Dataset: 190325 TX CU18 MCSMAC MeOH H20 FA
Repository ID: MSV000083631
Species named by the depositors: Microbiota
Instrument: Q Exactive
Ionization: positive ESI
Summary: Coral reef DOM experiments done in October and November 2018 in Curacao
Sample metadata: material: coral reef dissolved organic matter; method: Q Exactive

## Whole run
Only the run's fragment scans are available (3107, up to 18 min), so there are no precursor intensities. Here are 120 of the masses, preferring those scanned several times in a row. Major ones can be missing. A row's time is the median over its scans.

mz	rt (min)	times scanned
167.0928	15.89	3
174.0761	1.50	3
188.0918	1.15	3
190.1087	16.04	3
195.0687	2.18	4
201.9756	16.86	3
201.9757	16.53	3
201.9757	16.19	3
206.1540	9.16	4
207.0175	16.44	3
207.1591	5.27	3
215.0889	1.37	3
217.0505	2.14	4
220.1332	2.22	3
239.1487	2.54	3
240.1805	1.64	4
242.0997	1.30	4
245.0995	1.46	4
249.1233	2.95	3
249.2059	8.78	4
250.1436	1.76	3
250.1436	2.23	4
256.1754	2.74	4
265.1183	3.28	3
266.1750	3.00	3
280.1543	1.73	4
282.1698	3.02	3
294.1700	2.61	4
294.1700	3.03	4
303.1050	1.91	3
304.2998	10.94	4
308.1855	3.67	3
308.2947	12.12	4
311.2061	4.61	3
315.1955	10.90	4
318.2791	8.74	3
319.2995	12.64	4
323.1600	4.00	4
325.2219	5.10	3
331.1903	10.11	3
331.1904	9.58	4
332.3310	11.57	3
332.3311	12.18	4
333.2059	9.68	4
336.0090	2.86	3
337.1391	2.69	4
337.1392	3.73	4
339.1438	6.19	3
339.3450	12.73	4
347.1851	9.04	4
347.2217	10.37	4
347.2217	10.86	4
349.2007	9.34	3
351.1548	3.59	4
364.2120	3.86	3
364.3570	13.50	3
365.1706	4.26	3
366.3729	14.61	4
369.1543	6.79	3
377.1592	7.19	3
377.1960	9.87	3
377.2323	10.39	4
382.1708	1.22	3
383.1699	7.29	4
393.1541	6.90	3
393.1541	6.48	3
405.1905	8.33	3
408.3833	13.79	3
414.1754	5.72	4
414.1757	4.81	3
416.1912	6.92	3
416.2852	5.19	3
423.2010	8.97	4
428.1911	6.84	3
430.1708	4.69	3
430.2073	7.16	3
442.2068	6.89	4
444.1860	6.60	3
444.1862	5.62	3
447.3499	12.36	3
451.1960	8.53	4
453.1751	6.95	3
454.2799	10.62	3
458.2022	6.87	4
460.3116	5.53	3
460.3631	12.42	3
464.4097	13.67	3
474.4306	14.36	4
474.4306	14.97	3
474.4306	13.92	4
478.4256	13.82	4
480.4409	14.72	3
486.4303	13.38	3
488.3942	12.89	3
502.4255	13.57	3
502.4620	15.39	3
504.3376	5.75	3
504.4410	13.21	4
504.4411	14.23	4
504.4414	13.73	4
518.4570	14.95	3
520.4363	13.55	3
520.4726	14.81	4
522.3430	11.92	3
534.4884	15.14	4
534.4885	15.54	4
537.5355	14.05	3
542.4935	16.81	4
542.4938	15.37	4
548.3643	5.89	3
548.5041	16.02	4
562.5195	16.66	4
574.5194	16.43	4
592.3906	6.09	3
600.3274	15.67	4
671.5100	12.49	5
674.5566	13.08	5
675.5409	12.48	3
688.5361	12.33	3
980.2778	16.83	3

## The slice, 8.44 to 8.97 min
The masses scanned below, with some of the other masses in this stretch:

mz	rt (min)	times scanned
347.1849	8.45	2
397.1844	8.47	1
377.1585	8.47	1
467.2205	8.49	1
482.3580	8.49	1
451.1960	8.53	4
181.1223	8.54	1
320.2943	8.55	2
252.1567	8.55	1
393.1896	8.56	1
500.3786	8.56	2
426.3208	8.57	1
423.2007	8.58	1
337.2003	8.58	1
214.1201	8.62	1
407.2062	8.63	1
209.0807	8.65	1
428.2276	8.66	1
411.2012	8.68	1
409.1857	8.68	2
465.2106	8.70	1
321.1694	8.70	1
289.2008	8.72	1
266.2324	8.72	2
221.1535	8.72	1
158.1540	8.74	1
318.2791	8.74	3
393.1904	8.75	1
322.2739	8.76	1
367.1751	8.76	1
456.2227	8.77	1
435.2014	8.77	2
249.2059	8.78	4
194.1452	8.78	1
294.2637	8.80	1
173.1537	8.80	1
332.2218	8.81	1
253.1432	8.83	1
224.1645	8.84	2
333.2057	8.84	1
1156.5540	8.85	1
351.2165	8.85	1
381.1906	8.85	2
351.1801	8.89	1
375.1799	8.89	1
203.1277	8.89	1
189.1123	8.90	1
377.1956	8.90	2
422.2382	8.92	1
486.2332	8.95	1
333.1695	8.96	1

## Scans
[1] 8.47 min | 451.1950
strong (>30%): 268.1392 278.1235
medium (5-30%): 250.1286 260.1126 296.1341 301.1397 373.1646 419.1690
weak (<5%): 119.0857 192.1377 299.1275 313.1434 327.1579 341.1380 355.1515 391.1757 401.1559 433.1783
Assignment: Best ion formula, uncertain: C23H31O9+. A better scan would help confirm this. Some main peaks are unassigned, so the spectrum may be mixed.

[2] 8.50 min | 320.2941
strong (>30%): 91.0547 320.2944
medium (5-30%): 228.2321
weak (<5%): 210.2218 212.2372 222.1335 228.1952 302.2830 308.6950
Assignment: Ion C21H38NO+, likely [M]+ of C21H38NO; structure open. (p = 0.92). Likely class: Benzene and substituted derivatives.
Possible structures for C21H38NO [M]+ (probability): benzyl-(12-hydroxydodecyl)-dimethylazanium, C[N+](C)(CCCCCCCCCCCCO)Cc1ccccc1, p=0.48; benzyl-(2-hydroxydodecyl)-dimethylazanium, CCCCCCCCCCC(O)C[N+](C)(C)Cc1ccccc1, p=0.12; benzyl-(11-hydroxydodecyl)-dimethylazanium, CC(O)CCCCCCCCCC[N+](C)(C)Cc1ccccc1, p=0.10; none of these, p=0.30
Assigned peaks: 320.2944 C21H38NO+ precursor; 228.2321 C14H30NO+ (loss of C7H8); 212.2372 C14H30N+ (loss of C7H8O); 91.0547 C7H7+

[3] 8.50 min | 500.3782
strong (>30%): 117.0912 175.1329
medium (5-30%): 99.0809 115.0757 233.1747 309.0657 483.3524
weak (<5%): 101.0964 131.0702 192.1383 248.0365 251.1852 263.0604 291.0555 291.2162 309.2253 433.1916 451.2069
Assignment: Likely PPG (8), CC(O)COC(C)COC(C)COC(C)COC(C)COC(C)COC(C)COC(C)CO (C24H50O9, [M+NH4]+). (p = 0.75). Likely class: Organooxygen compounds.
Possible structures for C24H50O9 [M+NH4]+ (probability): PPG (8), CC(O)COC(C)COC(C)COC(C)COC(C)COC(C)COC(C)COC(C)CO, p=0.75; OCCCOCCCOCCCOCCCOCCCOCCCOCCCOCCCO, p=0.05; CC(O)COC(C)COC(C)COC(C)COCC(C)OCC(C)OCC(C)OCC(C)O, p=0.04; none of these, p=0.16
Assigned peaks: 233.1747 C12H25O4+; 175.1329 C9H19O3+; 117.0912 C6H13O2+; 115.0757 C6H11O2+; 99.0809 C6H11O+

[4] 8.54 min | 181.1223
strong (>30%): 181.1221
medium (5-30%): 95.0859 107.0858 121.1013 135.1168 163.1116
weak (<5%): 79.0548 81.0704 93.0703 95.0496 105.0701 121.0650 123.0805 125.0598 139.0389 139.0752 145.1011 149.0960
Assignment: Neutral formula C11H16O2 ([M+H]+); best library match Dihydroactinidiolide, SMILES C1(=O)C=C2C(C)(C)CCCC2(C)O1. Stereochemistry is not determined. Class: Organoheterocyclic compounds > Benzofurans.
Assigned peaks: 181.1221 C11H17O2+ precursor; 163.1116 C11H15O+ (loss of H2O); 145.1011 C11H13+ (loss of 2 H2O); 139.0752 C8H11O2+ (loss of C3H6); 135.1168 C10H15+ (loss of CH2O2); 125.0598 C7H9O2+ (loss of C4H8); 123.0805 C8H11O+ (loss of C3H6O); 121.1013 C9H13+ (loss of C2H4O2); 121.0650 C8H9O+ (loss of C3H8O); 107.0858 C8H11+ (loss of C3H6O2); 105.0701 C8H9+ (loss of C3H8O2); 95.0859 C7H11+ (loss of C4H6O2); 93.0703 C7H9+ (loss of C4H8O2); 81.0704 C6H9+ (loss of C5H8O2); 79.0548 C6H7+ (loss of C5H10O2)

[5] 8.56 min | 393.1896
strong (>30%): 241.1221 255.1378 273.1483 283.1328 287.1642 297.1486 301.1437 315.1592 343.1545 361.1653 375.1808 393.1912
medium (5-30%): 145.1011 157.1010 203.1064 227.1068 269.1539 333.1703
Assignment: Ion C21H29O7+, likely [M+H]+ of C21H28O7; structure open. (p = 0.86).
Assigned peaks: 393.1912 C21H29O7+ precursor; 375.1808 C21H27O6+ (loss of H2O); 361.1653 C20H25O6+ (loss of CH4O); 343.1545 C20H23O5+; 333.1703 C19H25O5+ (loss of C2H4O2); 315.1592 C19H23O4+ (loss of C2H6O3); 301.1437 C18H21O4+ (loss of C3H8O3); 297.1486 C19H21O3+; 287.1642 C18H23O3+ (loss of C3H6O4); 283.1328 C18H19O3+; 273.1483 C17H21O3+ (loss of C4H8O4); 269.1539 C18H21O2+ (loss of C3H8O5); 255.1378 C17H19O2+ (loss of C4H10O5); 241.1221 C16H17O2+ (loss of C5H12O5); 227.1068 C15H15O2+ (loss of C6H14O5); 203.1064 C13H15O2+ (loss of C8H14O5); 157.1010 C12H13+; 145.1011 C11H13+

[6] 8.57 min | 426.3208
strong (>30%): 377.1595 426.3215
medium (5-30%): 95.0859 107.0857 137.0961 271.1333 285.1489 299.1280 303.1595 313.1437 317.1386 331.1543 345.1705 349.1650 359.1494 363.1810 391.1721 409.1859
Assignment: Small ions: 137.0961 C9H13O+, 107.0857 C8H11+, 95.0859 C7H11+. Formula: undetermined. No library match.

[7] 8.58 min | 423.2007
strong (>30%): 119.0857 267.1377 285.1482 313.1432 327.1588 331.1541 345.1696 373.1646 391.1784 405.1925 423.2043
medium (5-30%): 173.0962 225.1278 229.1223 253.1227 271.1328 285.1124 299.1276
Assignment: Ion C22H31O8+, likely [M+H]+ of C22H30O8; structure open. (p = 0.87).
Assigned peaks: 423.2043 C22H31O8+ precursor; 405.1925 C22H29O7+ (loss of H2O); 373.1646 C21H25O6+; 345.1696 C20H25O5+ (loss of C2H6O3); 331.1541 C19H23O5+ (loss of C3H8O3); 313.1432 C19H21O4+; 285.1482 C18H21O3+ (loss of C4H10O5); 271.1328 C17H19O3+ (loss of C5H12O5); 229.1223 C15H17O2+ (loss of C7H14O6); 225.1278 C16H17O+ (loss of C6H14O7); 173.0962 C12H13O+; 119.0857 C9H11+

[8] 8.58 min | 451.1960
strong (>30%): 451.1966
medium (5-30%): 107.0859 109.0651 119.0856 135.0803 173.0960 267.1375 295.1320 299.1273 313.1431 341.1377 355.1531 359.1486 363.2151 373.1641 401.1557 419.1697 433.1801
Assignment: Ion formula C23H31O9+; adduct and structure open. (p = 0.99).
Assigned peaks: 451.1966 C23H31O9+ precursor; 419.1697 C22H27O8+ (loss of CH4O); 173.0960 C12H13O+; 135.0803 C9H11O+; 119.0856 C9H11+; 109.0651 C7H9O+; 107.0859 C8H11+

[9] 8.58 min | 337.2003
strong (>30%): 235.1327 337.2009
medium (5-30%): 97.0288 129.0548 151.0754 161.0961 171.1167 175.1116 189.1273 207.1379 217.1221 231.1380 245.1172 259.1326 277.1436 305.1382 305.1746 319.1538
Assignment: Ion formula C19H29O5+; adduct and structure open. (p = 0.99).
Assigned peaks: 337.2009 C19H29O5+ precursor; 305.1746 C18H25O4+ (loss of CH4O); 277.1436 C16H21O4+ (loss of C3H8O); 259.1326 C16H19O3+; 235.1327 C14H19O3+ (loss of C5H10O2); 231.1380 C15H19O2+ (loss of C4H10O3); 217.1221 C14H17O2+ (loss of C5H12O3); 207.1379 C13H19O2+ (loss of C6H10O3); 189.1273 C13H17O+ (loss of C6H12O4); 175.1116 C12H15O+ (loss of C7H14O4); 171.1167 C13H15+ (loss of C6H14O5); 161.0961 C11H13O+ (loss of C8H16O4); 151.0754 C9H11O2+ (loss of C10H18O3); 129.0548 C6H9O3+; 97.0288 C5H5O2+

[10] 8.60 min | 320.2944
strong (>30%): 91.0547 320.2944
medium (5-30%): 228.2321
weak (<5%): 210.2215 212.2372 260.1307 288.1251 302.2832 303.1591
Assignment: Ion C21H38NO+, likely [M]+ of C21H38NO; structure open. (p = 0.92). Likely class: Benzene and substituted derivatives.
Possible structures for C21H38NO [M]+ (probability): benzyl-(12-hydroxydodecyl)-dimethylazanium, C[N+](C)(CCCCCCCCCCCCO)Cc1ccccc1, p=0.48; benzyl-(2-hydroxydodecyl)-dimethylazanium, CCCCCCCCCCC(O)C[N+](C)(C)Cc1ccccc1, p=0.12; benzyl-(11-hydroxydodecyl)-dimethylazanium, CC(O)CCCCCCCCCC[N+](C)(C)Cc1ccccc1, p=0.10; none of these, p=0.30
Assigned peaks: 320.2944 C21H38NO+ precursor; 228.2321 C14H30NO+ (loss of C7H8); 212.2372 C14H30N+ (loss of C7H8O); 91.0547 C7H7+

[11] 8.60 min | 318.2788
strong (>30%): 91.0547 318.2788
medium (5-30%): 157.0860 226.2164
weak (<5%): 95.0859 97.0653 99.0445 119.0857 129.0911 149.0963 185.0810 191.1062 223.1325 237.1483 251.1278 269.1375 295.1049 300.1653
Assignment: Ion C21H36NO+, likely [M]+ of C21H36NO; structure open. (p = 0.92).
Possible structures for C21H36NO [M]+ (probability): CC(=O)CCCCCCCCCC[N+](C)(C)Cc1ccccc1 (in silico), p=0.18; none of these, p=0.82
Assigned peaks: 318.2788 C21H36NO+ precursor; 226.2164 C14H28NO+ (loss of C7H8); 91.0547 C7H7+

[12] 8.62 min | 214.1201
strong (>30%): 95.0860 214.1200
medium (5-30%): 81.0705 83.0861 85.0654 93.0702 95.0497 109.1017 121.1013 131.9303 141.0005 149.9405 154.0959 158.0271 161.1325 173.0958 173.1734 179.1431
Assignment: Small ions: 161.1325 C12H17+, 121.1013 C9H13+, 109.1017 C8H13+, 95.0860 C7H11+, 95.0497 C6H7O+, 93.0702 C7H9+, 85.0654 C5H9O+, 83.0861 C6H11+, 81.0705 C6H9+. Formula: undetermined. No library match.

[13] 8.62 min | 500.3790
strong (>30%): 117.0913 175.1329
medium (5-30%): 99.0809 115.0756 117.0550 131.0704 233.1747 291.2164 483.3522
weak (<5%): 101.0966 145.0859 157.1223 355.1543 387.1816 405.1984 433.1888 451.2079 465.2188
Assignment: Likely PPG (8), CC(O)COC(C)COC(C)COC(C)COC(C)COC(C)COC(C)COC(C)CO (C24H50O9, [M+NH4]+). (p = 0.74). Likely class: Organooxygen compounds.
Possible structures for C24H50O9 [M+NH4]+ (probability): PPG (8), CC(O)COC(C)COC(C)COC(C)COC(C)COC(C)COC(C)COC(C)CO, p=0.74; OCCCOCCCOCCCOCCCOCCCOCCCOCCCOCCCO, p=0.05; CC(O)COC(C)COC(C)COC(C)COCC(C)OCC(C)OCC(C)OCC(C)O, p=0.04; none of these, p=0.17
Assigned peaks: 233.1747 C12H25O4+; 175.1329 C9H19O3+; 131.0704 C6H11O3+; 117.0913 C6H13O2+; 117.0550 C5H9O3+; 115.0756 C6H11O2+; 101.0966 C6H13O+; 99.0809 C6H11O+

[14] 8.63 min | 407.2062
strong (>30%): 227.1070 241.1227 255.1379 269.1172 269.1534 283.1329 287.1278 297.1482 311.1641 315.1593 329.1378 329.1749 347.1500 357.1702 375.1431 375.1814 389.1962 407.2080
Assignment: Ion C22H31O7+, likely [M+H]+ of C22H30O7; structure open. (p = 0.93).
Assigned peaks: 407.2080 C22H31O7+ precursor; 389.1962 C22H29O6+ (loss of H2O); 375.1814 C21H27O6+ (loss of CH4O); 357.1702 C21H25O5+; 347.1500 C19H23O6+ (loss of C3H8O); 329.1749 C20H25O4+ (loss of C2H6O3); 315.1593 C19H23O4+ (loss of C3H8O3); 311.1641 C20H23O3+; 297.1482 C19H21O3+; 287.1278 C17H19O4+ (loss of C5H12O3); 269.1534 C18H21O2+ (loss of C4H10O5); 255.1379 C17H19O2+ (loss of C5H12O5); 241.1227 C16H17O2+ (loss of C6H14O5); 227.1070 C15H15O2+ (loss of C7H16O5)

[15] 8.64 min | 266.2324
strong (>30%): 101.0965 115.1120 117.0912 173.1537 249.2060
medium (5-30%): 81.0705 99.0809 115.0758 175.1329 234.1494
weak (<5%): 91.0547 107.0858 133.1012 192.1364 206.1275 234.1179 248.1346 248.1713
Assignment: [M+NH4]+ of C13H28O4; best candidate, uncertain: Tri(propylene glycol) butyl ether, CCCCOCC(C)OCC(C)OCC(C)O. (p = 0.66). Likely class: Organooxygen compounds.
Possible structures for C13H28O4 [M+NH4]+ (probability): Tri(propylene glycol) butyl ether, CCCCOCC(C)OCC(C)OCC(C)O, p=0.66; 3-[3-(3-butoxypropoxy)propoxy]propan-1-ol, CCCCOCCCOCCCOCCCO, p=0.08; none of these, p=0.26
Assigned peaks: 249.2060 C13H29O4+ (loss of NH3); 173.1537 C10H21O2+; 133.1012 C10H13+; 117.0912 C6H13O2+; 115.1120 C7H15O+; 115.0758 C6H11O2+; 101.0965 C6H13O+; 99.0809 C6H11O+; 81.0705 C6H9+

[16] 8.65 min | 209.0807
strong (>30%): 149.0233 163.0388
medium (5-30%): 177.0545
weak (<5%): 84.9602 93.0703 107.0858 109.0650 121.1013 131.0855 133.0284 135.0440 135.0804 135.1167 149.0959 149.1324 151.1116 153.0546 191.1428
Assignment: [M+H]+ of C11H12O4; best candidate, uncertain: 2-O-ethyl 1-O-methyl benzene-1,2-dicarboxylate, CCOC(=O)c1ccccc1C(=O)OC. (p = 0.67). Likely class: Benzene and substituted derivatives.
Possible structures for C11H12O4 [M+H]+ (probability): 2-O-ethyl 1-O-methyl benzene-1,2-dicarboxylate, CCOC(=O)c1ccccc1C(=O)OC, p=0.67; CCOC1C(=C=O)C=CC=C1C(=O)OC, p=0.04; none of these, p=0.29
Assigned peaks: 177.0545 C10H9O3+ (loss of CH4O); 163.0388 C9H7O3+ (loss of C2H6O); 149.0233 C8H5O3+ (loss of C3H8O)

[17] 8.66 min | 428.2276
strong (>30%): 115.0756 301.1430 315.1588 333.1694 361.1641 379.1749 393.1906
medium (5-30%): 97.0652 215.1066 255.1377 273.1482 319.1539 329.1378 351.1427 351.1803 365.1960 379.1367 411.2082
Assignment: Ion C21H34NO8+, likely [M+NH4]+ of C21H30O8; structure open.

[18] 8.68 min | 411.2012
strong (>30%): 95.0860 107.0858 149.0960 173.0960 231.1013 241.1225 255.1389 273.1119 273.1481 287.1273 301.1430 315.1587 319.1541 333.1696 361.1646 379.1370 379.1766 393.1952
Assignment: Elutes with scan 17, and the two masses fit one molecule, C21H30O8, as [M+NH4]+ there and [M+H]+ here. That would make the ion C21H31O8+.
Assigned peaks: 379.1766 C20H27O7+ (loss of CH4O); 361.1646 C20H25O6+; 333.1696 C19H25O5+ (loss of C2H6O3); 319.1541 C18H23O5+ (loss of C3H8O3); 231.1013 C14H15O3+ (loss of C7H16O5); 173.0960 C12H13O+; 149.0960 C10H13O+; 107.0858 C8H11+; 95.0860 C7H11+

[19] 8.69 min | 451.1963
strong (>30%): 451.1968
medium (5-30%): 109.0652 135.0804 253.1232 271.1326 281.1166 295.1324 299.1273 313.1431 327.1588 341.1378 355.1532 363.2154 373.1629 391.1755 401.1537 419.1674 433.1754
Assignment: Ion formula C23H31O9+; adduct and structure open. (p = 0.99).
Assigned peaks: 451.1968 C23H31O9+ precursor; 391.1755 C21H27O7+ (loss of C2H4O2); 271.1326 C17H19O3+ (loss of C6H12O6); 253.1232 C17H17O2+ (loss of C6H14O7); 135.0804 C9H11O+; 109.0652 C7H9O+

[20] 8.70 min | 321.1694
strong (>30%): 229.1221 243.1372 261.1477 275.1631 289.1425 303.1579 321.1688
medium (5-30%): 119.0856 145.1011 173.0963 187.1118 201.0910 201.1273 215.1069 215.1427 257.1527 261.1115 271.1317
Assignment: Ion C18H25O5+, likely [M+H]+ of C18H24O5; structure open. (p = 0.86).
Assigned peaks: 321.1688 C18H25O5+ precursor; 229.1221 C15H17O2+ (loss of C3H8O3); 215.1427 C15H19O+ (loss of C3H6O4); 215.1069 C14H15O2+ (loss of C4H10O3); 201.1273 C14H17O+ (loss of C4H8O4); 201.0910 C13H13O2+ (loss of C5H12O3); 187.1118 C13H15O+ (loss of C5H10O4); 173.0963 C12H13O+ (loss of C6H12O4); 145.1011 C11H13+ (loss of C7H12O5); 119.0856 C9H11+

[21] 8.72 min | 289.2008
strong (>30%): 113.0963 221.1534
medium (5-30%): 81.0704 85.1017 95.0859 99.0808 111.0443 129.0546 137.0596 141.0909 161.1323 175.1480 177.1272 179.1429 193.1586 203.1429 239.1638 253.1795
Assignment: Ion C15H29O5+, likely [M+H]+ of C15H28O5; structure open. (p = 0.99).
Assigned peaks: 253.1795 C15H25O3+ (loss of 2 H2O); 239.1638 C14H23O3+; 221.1534 C14H21O2+; 203.1429 C14H19O+; 193.1586 C13H21O+; 179.1429 C12H19O+; 177.1272 C12H17O+; 175.1480 C13H19+; 161.1323 C12H17+; 141.0909 C8H13O2+ (loss of C7H16O3); 137.0596 C8H9O2+; 129.0546 C6H9O3+ (loss of C9H20O2); 113.0963 C7H13O+ (loss of C8H16O4); 111.0443 C6H7O2+; 99.0808 C6H11O+ (loss of C9H18O4); 95.0859 C7H11+ (loss of C8H18O5); 85.1017 C6H13+; 81.0704 C6H9+

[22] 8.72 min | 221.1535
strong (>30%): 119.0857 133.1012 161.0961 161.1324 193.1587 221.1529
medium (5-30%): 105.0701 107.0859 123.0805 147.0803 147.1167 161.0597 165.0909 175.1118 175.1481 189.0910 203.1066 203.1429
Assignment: Ion formula C14H21O2+; adduct and structure open. (p = 1.00).
Assigned peaks: 221.1529 C14H21O2+ precursor; 203.1429 C14H19O+ (loss of H2O); 193.1587 C13H21O+ (loss of CO); 175.1481 C13H19+ (loss of CH2O2); 175.1118 C12H15O+ (loss of C2H6O); 165.0909 C10H13O2+ (loss of C4H8); 161.1324 C12H17+ (loss of C2H4O2); 161.0961 C11H13O+ (loss of C3H8O); 147.1167 C11H15+ (loss of C3H6O2); 147.0803 C10H11O+ (loss of C4H10O); 133.1012 C10H13+ (loss of C4H8O2); 123.0805 C8H11O+ (loss of C6H10O); 119.0857 C9H11+ (loss of C5H10O2); 107.0859 C8H11+ (loss of C6H10O2); 105.0701 C8H9+ (loss of C6H12O2)

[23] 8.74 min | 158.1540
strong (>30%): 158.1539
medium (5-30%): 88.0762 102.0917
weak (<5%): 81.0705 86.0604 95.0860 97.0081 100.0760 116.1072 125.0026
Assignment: Ion C9H20NO+, likely [M+H]+ of C9H19NO; structure open. (p = 1.00).
Assigned peaks: 158.1539 C9H20NO+ precursor; 116.1072 C6H14NO+ (loss of C3H6); 102.0917 C5H12NO+ (loss of C4H8); 100.0760 C5H10NO+ (loss of C4H10); 95.0860 C7H11+; 88.0762 C4H10NO+ (loss of C5H10); 81.0705 C6H9+

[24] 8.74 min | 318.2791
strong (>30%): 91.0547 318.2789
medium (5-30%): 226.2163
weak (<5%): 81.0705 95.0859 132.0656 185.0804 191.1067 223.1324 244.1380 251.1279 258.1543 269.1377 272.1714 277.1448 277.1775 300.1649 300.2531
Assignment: Ion C21H36NO+, likely [M]+ of C21H36NO; structure open. (p = 0.92).
Possible structures for C21H36NO [M]+ (probability): CC(=O)CCCCCCCCCC[N+](C)(C)Cc1ccccc1 (in silico), p=0.18; none of these, p=0.82
Assigned peaks: 318.2789 C21H36NO+ precursor; 226.2163 C14H28NO+ (loss of C7H8); 91.0547 C7H7+

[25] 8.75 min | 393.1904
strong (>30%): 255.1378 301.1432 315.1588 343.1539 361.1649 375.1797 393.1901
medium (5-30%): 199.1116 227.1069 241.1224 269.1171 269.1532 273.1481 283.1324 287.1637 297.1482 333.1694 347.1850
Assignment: Ion C21H29O7+, likely [M+H]+ of C21H28O7; structure open. (p = 0.87).
Assigned peaks: 393.1901 C21H29O7+ precursor; 361.1649 C20H25O6+ (loss of CH4O); 343.1539 C20H23O5+; 333.1694 C19H25O5+ (loss of C2H4O2); 301.1432 C18H21O4+ (loss of C3H8O3); 255.1378 C17H19O2+ (loss of C4H10O5); 241.1224 C16H17O2+ (loss of C5H12O5); 227.1069 C15H15O2+ (loss of C6H14O5); 199.1116 C14H15O+ (loss of C7H14O6)

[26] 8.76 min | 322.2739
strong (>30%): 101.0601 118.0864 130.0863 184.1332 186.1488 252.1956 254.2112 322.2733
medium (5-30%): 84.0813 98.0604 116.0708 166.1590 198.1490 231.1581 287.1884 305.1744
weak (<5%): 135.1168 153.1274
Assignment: Ion C20H36NO2+, likely [M+H]+ of C20H35NO2; structure open. (p = 0.89).
Assigned peaks: 322.2733 C20H36NO2+ precursor; 254.2112 C15H28NO2+ (loss of C5H8); 252.1956 C15H26NO2+ (loss of C5H10); 198.1490 C11H20NO2+ (loss of C9H16); 186.1488 C10H20NO2+ (loss of C10H16); 184.1332 C10H18NO2+ (loss of C10H18); 166.1590 C11H20N+ (loss of C9H16O2); 153.1274 C10H17O+ (loss of C10H19NO); 135.1168 C10H15+ (loss of C10H21NO2); 130.0863 C6H12NO2+ (loss of C14H24); 118.0864 C5H12NO2+; 116.0708 C5H10NO2+; 101.0601 C5H9O2+; 98.0604 C5H8NO+; 84.0813 C5H10N+

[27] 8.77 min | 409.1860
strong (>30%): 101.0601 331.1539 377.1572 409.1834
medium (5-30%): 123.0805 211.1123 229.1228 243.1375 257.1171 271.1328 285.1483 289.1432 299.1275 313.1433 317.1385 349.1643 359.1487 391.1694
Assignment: Losses from the precursor: C6H12O6 to 229.1228. Small ions: 123.0805 C8H11O+, 101.0601 C5H9O2+. Formula: undetermined. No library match.

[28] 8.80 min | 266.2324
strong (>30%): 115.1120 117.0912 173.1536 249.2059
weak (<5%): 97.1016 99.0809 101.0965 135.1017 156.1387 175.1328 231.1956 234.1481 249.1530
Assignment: Likely Tri(propylene glycol) butyl ether, CCCCOCC(C)OCC(C)OCC(C)O (C13H28O4, [M+NH4]+). (p = 0.71). Likely class: Organooxygen compounds.
Possible structures for C13H28O4 [M+NH4]+ (probability): Tri(propylene glycol) butyl ether, CCCCOCC(C)OCC(C)OCC(C)O, p=0.71; 3-[3-(3-butoxypropoxy)propoxy]propan-1-ol, CCCCOCCCOCCCOCCCO, p=0.08; none of these, p=0.21
Assigned peaks: 249.2059 C13H29O4+ (loss of NH3); 173.1536 C10H21O2+ (piece *C(C)COC(C)COCCCC); 117.0912 C6H13O2+ (piece *CC(C)OCC(C)O); 115.1120 C7H15O+ (piece *C(C)COCCCC); 97.1016 C7H13+

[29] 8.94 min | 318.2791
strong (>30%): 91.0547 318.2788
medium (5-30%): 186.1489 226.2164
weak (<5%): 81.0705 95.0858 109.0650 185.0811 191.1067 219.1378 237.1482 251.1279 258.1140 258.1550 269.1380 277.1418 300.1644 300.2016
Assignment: Best ion formula, uncertain: C21H36NO+. This spectrum alone may not be enough to confirm it. (p = 0.53).
Assigned peaks: 318.2788 C21H36NO+ precursor; 226.2164 C14H28NO+ (loss of C7H8); 91.0547 C7H7+

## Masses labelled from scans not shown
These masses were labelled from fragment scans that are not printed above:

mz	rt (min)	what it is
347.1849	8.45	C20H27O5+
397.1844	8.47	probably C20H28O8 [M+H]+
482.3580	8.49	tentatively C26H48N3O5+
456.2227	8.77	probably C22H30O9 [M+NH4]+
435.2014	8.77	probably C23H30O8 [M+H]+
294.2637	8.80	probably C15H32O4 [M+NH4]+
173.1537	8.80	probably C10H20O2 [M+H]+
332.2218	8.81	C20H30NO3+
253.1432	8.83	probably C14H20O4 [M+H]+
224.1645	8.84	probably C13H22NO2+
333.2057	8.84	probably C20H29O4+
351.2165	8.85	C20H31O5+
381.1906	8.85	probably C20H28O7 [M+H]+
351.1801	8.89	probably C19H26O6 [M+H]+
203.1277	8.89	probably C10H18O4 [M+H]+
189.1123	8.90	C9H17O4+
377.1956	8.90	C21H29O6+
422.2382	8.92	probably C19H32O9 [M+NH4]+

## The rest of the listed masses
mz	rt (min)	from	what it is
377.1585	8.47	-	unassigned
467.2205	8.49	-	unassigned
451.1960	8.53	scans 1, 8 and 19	tentatively C23H31O9+ (the spectrum may be mixed)
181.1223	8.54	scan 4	putatively Dihydroactinidiolide, C11H16O2 [M+H]+
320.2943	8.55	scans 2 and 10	probably C21H38NO [M]+
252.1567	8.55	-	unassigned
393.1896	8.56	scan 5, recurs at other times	probably C21H28O7 [M+H]+ (perhaps background, or a peak's tail)
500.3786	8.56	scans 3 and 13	likely PPG (8), C24H50O9 [M+NH4]+, usually a lab contaminant
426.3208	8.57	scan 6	unassigned
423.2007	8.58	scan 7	probably C22H30O8 [M+H]+
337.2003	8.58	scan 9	C19H29O5+
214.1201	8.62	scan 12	unassigned
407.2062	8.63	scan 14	probably C22H30O7 [M+H]+
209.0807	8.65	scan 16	tentatively 2-O-ethyl 1-O-methyl benzene-1,2-dicarboxylate, C11H12O4 [M+H]+, usually a lab contaminant
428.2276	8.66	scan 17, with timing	probably [M+NH4]+ of the molecule that gives 411.2012 (C21H30O8)
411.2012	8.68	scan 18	probably C21H30O8 [M+H]+
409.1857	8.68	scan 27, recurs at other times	unassigned (perhaps background, or a peak's tail)
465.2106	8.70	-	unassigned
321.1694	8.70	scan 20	probably C18H24O5 [M+H]+
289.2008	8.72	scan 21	probably C15H28O5 [M+H]+
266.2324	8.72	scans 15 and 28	likely Tri(propylene glycol) butyl ether, C13H28O4 [M+NH4]+, usually a lab contaminant
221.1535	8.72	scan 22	C14H21O2+
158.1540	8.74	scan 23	probably C9H19NO [M+H]+
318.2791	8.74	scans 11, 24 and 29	probably C21H36NO [M]+
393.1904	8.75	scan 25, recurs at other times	probably C21H28O7 [M+H]+ (perhaps background, or a peak's tail)
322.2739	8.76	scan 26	probably C20H35NO2 [M+H]+
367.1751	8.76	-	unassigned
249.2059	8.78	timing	probably [M+H]+ of the molecule that gives 266.2324 (likely Tri(propylene glycol) butyl ether), usually a lab contaminant
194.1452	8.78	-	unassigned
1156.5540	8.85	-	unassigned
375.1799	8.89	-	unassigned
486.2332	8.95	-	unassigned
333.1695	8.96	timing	probably [M+H-H2O]+ of the molecule that gives 351.1801 (C19H26O6)

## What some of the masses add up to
- At 8.68 min, 2 masses probably come from one molecule, C21H30O8: 411.2012 [M+H]+ and 428.2276 [M+NH4]+.
- At 8.72 min, 2 masses probably come from one molecule, likely Tri(propylene glycol) butyl ether (C13H28O4), usually a lab contaminant: 266.2324 [M+NH4]+ and 249.2059 [M+H]+.
- At 8.89 min, 2 masses probably come from one molecule, C19H26O6: 351.1801 [M+H]+ and 333.1695 [M+H-H2O]+.